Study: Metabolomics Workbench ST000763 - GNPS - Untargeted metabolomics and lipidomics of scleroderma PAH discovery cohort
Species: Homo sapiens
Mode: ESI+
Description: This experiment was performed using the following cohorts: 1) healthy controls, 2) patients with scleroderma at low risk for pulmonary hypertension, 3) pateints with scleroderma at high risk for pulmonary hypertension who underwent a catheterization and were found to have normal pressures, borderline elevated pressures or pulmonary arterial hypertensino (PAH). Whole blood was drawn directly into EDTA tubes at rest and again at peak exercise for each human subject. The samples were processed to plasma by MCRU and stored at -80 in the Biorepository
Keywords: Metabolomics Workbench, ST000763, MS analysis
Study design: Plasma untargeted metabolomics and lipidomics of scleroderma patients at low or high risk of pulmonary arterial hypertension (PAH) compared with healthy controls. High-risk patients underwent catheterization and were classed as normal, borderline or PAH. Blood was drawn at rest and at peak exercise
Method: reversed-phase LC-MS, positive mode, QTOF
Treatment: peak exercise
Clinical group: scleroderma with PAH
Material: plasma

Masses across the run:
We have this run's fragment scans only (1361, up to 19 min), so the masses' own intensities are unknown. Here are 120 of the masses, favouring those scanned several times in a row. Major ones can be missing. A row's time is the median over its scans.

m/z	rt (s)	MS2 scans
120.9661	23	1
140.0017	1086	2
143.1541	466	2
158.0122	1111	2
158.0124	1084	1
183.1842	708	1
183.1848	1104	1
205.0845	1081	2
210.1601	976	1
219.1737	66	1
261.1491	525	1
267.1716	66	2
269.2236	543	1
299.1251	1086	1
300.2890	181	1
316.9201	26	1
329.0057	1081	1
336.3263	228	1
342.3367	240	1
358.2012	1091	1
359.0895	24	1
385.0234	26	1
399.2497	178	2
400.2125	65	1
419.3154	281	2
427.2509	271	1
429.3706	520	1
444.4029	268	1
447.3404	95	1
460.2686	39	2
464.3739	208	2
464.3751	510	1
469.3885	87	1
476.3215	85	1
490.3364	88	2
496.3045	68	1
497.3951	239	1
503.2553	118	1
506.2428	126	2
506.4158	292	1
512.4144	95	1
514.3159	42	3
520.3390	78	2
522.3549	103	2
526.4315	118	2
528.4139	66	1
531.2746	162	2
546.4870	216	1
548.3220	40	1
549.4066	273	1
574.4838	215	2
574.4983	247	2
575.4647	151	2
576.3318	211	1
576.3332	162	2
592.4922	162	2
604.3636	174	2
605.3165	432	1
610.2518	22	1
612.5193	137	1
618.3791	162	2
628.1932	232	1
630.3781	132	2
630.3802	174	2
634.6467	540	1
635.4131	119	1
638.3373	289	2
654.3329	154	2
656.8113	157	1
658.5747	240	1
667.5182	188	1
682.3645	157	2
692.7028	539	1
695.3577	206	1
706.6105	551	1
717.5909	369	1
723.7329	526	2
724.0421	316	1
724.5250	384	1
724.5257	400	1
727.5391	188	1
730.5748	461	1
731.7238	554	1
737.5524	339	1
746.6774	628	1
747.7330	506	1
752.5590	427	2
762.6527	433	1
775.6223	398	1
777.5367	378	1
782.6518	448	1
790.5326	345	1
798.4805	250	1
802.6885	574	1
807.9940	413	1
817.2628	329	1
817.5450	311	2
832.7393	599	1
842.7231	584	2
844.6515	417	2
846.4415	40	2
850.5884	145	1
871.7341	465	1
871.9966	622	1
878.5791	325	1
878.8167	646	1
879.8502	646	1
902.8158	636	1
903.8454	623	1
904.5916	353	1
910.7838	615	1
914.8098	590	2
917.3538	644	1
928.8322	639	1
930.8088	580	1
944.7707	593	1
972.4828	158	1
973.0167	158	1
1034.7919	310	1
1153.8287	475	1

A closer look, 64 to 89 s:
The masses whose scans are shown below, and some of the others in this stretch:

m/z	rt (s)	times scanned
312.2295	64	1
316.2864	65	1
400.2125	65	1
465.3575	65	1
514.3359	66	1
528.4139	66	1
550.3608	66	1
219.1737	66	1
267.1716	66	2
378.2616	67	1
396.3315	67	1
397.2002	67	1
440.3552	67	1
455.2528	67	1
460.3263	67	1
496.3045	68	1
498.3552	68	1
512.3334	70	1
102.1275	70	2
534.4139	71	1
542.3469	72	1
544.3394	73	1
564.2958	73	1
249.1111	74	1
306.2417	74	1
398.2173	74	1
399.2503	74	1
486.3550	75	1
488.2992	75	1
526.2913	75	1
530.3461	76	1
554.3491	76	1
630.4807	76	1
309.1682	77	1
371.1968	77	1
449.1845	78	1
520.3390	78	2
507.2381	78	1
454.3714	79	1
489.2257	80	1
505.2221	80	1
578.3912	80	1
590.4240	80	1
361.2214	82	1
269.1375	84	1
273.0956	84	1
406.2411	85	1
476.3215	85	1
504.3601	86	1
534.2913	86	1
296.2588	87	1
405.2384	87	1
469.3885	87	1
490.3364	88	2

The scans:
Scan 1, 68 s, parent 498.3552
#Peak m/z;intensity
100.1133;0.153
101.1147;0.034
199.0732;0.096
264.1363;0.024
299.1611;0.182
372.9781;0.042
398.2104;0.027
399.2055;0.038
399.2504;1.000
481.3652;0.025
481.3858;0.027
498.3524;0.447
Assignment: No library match. Ranked ion formulas (unconfirmed): C24H53NO7P+ 0.33.

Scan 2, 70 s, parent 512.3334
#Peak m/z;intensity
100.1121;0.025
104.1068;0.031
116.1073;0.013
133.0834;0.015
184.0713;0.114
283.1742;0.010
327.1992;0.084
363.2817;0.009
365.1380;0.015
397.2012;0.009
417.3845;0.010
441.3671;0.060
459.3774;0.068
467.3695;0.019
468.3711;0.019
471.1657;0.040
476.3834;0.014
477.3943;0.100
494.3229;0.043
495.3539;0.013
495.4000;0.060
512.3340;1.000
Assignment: Ion formula C24H51NO8P+; adduct and structure open. This scan alone may not settle the call.

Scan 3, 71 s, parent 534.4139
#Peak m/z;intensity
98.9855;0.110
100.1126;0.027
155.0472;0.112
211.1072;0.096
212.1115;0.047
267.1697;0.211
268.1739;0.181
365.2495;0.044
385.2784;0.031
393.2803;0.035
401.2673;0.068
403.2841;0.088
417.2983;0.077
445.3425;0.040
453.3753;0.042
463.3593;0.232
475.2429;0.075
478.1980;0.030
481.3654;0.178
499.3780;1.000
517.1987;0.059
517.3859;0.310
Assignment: Ion formula probably C32H56NO5+. This scan alone may not settle the call. Estimated probability 0.74.
Peak assignments:
403.2841 C25H39O4+
417.2983 C26H41O4+
453.3753 C31H49O2+
463.3593 C32H47O2+
481.3654 C32H49O3+ (loss of 2 H2O + NH3)
499.3780 C32H51O4+ (loss of H2O + NH3)
517.3859 C32H53O5+ (loss of NH3)

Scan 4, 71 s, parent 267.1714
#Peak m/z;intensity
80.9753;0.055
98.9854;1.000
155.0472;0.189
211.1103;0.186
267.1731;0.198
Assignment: Ion formula C12H28O4P+; adduct and structure open. This scan alone may not settle the call.

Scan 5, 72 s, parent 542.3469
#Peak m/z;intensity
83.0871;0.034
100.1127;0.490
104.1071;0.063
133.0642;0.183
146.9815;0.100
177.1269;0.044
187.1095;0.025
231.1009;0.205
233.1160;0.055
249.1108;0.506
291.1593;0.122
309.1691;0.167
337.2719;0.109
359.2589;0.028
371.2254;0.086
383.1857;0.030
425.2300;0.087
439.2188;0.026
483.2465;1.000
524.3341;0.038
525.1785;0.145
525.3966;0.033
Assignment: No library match. No confident formula. By mass alone: 104.1071 C5H14NO+, 100.1127 C6H14N+.

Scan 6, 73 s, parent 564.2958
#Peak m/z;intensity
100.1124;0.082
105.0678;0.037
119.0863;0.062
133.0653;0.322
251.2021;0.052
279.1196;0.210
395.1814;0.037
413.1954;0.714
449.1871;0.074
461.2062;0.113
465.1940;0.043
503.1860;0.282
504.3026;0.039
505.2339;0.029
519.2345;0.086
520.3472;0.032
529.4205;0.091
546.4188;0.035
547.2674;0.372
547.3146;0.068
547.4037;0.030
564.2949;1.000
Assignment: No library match. No confident formula. Losses from the precursor: NH3 to 547.2674. By mass alone: 119.0863 C9H11+, 100.1124 C6H14N+.

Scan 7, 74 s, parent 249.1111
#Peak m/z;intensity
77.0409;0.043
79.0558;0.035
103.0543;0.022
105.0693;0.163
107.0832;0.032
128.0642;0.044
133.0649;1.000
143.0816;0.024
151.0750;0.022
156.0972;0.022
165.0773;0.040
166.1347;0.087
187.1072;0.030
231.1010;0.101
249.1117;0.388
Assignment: Ion formula probably C14H17O4+. This scan alone may not settle the call. Estimated probability 0.85.
Peak assignments:
105.0693 C8H9+
133.0649 C9H9O+
231.1010 C14H15O3+ (loss of H2O)
249.1117 C14H17O4+ (precursor)

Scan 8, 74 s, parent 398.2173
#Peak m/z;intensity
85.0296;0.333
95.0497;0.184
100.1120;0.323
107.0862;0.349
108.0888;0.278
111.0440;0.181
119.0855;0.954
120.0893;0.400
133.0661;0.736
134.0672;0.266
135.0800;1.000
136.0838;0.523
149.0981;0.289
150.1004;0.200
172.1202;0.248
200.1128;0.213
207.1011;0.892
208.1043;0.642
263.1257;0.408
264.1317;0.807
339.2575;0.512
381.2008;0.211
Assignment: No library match. No confident formula. By mass alone: 119.0855 C9H11+, 107.0862 C8H11+, 100.1120 C6H14N+, 95.0497 C6H7O+.

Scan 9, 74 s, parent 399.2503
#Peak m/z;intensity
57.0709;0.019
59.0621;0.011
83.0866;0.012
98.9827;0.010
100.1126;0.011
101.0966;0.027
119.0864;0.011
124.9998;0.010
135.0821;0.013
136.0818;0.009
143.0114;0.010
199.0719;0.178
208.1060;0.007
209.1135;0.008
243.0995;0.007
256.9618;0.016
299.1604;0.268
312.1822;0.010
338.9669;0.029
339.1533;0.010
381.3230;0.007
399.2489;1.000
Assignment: Tentatively Tri(butoxyethyl)phosphate, CCCCOCCOP(=O)(OCCOCCCC)OCCOCCCC (C18H39O7P, [M+H]+). Estimated probability 0.54. Class: Organic phosphoric acids and derivatives. This scan alone may not settle the call.
Chance of each structure for C18H39O7P [M+H]+:
57% Tri(butoxyethyl)phosphate, CCCCOCCOP(=O)(OCCOCCCC)OCCOCCCC
3% tris[1-(2-methylpropoxy)ethyl] phosphate, CC(C)COC(C)OP(=O)(OC(C)OCC(C)C)OC(C)OCC(C)C
40% other
Peak assignments:
101.0966 C6H13O+
199.0719 C6H16O5P+
299.1604 C12H28O6P+
399.2489 C18H40O7P+ (precursor)

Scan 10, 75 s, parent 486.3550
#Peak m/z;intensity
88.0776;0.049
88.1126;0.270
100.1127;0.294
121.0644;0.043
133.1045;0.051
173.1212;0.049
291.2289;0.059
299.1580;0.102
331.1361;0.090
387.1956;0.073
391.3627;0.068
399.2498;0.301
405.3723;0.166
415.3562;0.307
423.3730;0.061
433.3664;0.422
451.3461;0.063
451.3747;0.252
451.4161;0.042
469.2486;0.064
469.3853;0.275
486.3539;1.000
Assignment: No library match. No confident formula. By mass alone: 100.1127 C6H14N+, 88.1126 C5H14N+.

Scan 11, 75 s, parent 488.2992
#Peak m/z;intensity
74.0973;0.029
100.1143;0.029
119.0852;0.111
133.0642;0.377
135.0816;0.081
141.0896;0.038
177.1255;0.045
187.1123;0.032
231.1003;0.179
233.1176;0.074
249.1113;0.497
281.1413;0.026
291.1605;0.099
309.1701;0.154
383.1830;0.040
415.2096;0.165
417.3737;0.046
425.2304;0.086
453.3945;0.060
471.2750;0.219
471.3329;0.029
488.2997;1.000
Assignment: Ion formula probably C28H42NO6+. Estimated probability 0.89.
Peak assignments:
119.0852 C9H11+
133.0642 C9H9O+
187.1123 C13H15O+
231.1003 C14H15O3+
233.1176 C14H17O3+
249.1113 C14H17O4+
291.1605 C17H23O4+
309.1701 C17H25O5+
415.2096 C24H31O6+ (loss of C4H11N)
425.2304 C26H33O5+
471.2750 C28H39O6+ (loss of NH3)
488.2997 C28H42NO6+ (precursor)

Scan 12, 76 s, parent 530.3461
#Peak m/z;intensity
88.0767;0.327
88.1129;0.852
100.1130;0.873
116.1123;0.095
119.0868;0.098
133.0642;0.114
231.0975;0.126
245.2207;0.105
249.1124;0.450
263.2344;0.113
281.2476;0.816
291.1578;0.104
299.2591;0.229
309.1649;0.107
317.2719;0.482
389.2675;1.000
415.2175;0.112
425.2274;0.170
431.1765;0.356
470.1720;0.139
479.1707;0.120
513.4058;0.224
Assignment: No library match. No confident formula. By mass alone: 100.1130 C6H14N+, 88.1129 C5H14N+.

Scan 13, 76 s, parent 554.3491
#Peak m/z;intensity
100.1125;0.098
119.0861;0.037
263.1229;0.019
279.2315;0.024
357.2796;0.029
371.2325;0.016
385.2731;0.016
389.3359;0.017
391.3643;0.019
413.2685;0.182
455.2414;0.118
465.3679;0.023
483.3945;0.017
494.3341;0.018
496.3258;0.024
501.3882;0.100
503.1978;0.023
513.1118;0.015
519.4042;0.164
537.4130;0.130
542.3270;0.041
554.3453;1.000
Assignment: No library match. No confident formula. By mass alone: 119.0861 C9H11+, 100.1125 C6H14N+.

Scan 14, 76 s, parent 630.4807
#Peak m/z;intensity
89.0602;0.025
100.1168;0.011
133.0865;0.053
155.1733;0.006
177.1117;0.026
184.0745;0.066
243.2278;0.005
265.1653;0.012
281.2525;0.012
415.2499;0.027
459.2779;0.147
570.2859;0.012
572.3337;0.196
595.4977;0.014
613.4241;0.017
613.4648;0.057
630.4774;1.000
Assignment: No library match. No confident formula. By mass alone: 133.0865 C6H13O3+, 89.0602 C4H9O2+. Commonly read as 133.0865 (polyethylene glycol unit), though other structures fit.

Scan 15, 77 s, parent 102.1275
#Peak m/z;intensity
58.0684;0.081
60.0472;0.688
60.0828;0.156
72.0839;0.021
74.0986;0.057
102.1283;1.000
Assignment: Ion formula probably C6H16N+.

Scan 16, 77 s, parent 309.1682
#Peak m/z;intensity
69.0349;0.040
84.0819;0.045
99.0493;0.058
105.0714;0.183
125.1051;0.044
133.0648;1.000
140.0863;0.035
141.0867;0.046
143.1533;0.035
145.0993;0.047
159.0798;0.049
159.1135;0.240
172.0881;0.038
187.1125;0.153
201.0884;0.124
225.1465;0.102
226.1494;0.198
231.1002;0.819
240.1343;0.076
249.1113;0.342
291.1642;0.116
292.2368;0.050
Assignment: Ion formula probably C17H25O5+. This scan alone may not settle the call.

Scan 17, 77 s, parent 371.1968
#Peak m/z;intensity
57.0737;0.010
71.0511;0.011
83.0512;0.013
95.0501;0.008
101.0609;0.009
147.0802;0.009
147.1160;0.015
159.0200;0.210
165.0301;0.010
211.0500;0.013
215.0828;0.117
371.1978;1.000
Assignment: Reads as metal adduct ion. Estimated probability 0.51.

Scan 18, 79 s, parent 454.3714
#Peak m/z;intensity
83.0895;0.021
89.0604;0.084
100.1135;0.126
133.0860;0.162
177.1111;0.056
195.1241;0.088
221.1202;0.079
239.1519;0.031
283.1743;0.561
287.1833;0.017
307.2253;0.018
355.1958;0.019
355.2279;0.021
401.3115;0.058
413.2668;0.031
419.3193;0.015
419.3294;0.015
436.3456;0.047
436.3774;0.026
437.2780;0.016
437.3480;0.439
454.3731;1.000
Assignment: [M+NH4]+ of C23H48O7; a weak lead is CCCCCCCCCCCOCCOCCOCCOCCOCCOCCO or something close to it. Estimated probability 0.55.
Peak assignments:
89.0604 C4H9O2+
133.0860 C6H13O3+
283.1743 C12H27O7+
437.3480 C23H49O7+ (loss of NH3)
454.3731 C23H52NO7+ (precursor)

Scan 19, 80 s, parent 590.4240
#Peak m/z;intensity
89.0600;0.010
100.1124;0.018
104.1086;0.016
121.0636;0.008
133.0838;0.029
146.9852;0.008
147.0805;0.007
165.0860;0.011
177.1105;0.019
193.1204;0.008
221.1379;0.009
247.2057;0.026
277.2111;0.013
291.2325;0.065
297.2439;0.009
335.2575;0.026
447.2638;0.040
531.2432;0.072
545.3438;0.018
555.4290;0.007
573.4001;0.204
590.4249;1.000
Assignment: Ion C31H60NO9+, likely [M+NH4]+ of C31H56O9; structure open. This scan alone may not settle the call. Estimated probability 0.74.
Chance of each structure for C31H56O9 [M+NH4]+:
43% CCCCCCCCCc1ccc(OCCOCCOCCOCCOCCOCCOCCOCCO)cc1
57% other
Peak assignments:
247.2057 C17H27O+
291.2325 C19H31O2+
297.2439 C18H33O3+
573.4001 C31H57O9+ (loss of NH3)
590.4249 C31H60NO9+ (precursor)

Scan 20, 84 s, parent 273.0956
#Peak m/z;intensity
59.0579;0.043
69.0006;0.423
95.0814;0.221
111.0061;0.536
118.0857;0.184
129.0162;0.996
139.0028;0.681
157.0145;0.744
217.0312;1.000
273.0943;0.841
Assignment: Ion formula probably C12H17O7+. This scan alone may not settle the call.

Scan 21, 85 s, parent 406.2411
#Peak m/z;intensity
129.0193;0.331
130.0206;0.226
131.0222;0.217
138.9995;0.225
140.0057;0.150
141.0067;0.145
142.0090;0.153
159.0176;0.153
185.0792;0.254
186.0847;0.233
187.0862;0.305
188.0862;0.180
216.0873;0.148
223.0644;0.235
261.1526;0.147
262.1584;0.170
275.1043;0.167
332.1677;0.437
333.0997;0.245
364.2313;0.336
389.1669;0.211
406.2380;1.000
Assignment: Reads as siloxane background ion. This scan alone may not settle the call. Estimated probability 0.93.

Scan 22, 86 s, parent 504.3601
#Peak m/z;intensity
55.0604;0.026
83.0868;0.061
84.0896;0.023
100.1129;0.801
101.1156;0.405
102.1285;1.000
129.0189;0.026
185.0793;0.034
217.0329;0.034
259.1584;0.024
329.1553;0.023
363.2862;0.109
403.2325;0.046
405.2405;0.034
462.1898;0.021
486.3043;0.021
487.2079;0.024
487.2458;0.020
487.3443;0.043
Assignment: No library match. No confident formula. By mass alone: 102.1285 C6H16N+, 100.1129 C6H14N+.

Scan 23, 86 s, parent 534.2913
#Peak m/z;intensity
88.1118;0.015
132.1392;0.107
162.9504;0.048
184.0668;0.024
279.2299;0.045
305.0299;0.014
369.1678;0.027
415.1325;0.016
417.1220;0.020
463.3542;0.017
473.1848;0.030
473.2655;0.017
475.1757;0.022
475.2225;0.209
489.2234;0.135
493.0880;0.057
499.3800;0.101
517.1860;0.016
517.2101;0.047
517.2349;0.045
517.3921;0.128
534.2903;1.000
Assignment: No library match. No confident formula. By mass alone: 132.1392 C7H18NO+, 88.1118 C5H14N+.

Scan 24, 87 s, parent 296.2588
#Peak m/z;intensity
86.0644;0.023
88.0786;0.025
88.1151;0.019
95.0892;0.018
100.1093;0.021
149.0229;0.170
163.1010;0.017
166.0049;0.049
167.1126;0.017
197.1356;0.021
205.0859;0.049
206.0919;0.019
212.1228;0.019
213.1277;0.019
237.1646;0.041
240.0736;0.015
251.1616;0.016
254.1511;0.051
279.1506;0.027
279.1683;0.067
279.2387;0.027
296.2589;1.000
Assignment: Ion formula probably C18H34NO2+.

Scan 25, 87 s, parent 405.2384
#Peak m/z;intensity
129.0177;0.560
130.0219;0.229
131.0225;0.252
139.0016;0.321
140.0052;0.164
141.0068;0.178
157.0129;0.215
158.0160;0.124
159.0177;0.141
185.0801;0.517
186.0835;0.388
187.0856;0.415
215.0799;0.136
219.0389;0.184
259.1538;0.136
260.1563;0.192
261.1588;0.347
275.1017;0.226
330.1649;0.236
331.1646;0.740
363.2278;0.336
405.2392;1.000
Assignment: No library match. No confident formula. Losses from the precursor: C2H2O to 363.2278.

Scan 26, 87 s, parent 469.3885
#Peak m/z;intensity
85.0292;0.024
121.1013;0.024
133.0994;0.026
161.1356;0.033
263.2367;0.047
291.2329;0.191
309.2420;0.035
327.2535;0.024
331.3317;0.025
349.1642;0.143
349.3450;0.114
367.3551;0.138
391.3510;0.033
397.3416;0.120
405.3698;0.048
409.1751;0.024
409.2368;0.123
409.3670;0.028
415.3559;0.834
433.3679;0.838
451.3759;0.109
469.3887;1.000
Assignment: Ion C28H53O5+, likely [M+H]+ of C28H52O5; structure open. Estimated probability 0.87.
Peak assignments:
263.2367 C18H31O+
309.2420 C19H33O3+
349.3450 C24H45O+
367.3551 C24H47O2+
415.3559 C28H47O2+ (loss of 3 H2O)
433.3679 C28H49O3+ (loss of 2 H2O)
451.3759 C28H51O4+ (loss of H2O)
469.3887 C28H53O5+ (precursor)

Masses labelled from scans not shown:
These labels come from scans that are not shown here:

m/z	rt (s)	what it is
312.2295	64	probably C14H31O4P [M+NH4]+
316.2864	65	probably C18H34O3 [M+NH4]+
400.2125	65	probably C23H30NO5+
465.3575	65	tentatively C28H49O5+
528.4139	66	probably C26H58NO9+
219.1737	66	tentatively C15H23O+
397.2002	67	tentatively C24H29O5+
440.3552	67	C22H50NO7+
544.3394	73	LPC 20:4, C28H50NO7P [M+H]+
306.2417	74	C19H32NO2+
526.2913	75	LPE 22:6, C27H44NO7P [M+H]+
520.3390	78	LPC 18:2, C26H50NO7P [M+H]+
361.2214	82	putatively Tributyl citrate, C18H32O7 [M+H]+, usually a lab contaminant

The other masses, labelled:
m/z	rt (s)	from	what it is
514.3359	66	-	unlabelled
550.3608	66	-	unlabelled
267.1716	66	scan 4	probably C12H28O4P+
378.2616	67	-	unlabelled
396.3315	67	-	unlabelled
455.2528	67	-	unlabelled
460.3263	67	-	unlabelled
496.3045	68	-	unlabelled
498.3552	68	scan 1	unlabelled
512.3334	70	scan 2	probably C24H51NO8P+
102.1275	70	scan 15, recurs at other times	tentatively C6H16N+ (perhaps background, or a peak's tail)
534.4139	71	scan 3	tentatively C32H56NO5+
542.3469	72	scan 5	unlabelled
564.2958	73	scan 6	unlabelled
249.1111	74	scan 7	tentatively C14H17O4+
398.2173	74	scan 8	unlabelled
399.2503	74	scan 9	tentatively Tri(butoxyethyl)phosphate, C18H39O7P [M+H]+, usually a lab contaminant
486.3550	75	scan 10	unlabelled
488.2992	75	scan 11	tentatively C28H42NO6+
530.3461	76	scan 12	unlabelled
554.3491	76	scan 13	unlabelled
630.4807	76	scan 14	unlabelled
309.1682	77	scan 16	tentatively C17H25O5+
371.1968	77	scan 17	probably a metal adduct ion
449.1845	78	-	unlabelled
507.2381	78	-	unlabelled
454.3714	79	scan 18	tentatively CCCCCCCCCCCOCCOCCOCCOCCOCCOCCO or an isomer, C23H48O7 [M+NH4]+, usually a lab contaminant
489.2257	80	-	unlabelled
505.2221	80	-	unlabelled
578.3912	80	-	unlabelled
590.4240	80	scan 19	probably C31H56O9 [M+NH4]+
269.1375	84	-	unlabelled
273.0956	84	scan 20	tentatively C12H17O7+
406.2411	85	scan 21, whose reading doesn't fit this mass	unlabelled
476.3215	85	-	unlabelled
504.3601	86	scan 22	unlabelled
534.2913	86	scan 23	unlabelled
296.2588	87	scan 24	tentatively C18H34NO2+
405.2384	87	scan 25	unlabelled
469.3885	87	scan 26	probably C28H52O5 [M+H]+
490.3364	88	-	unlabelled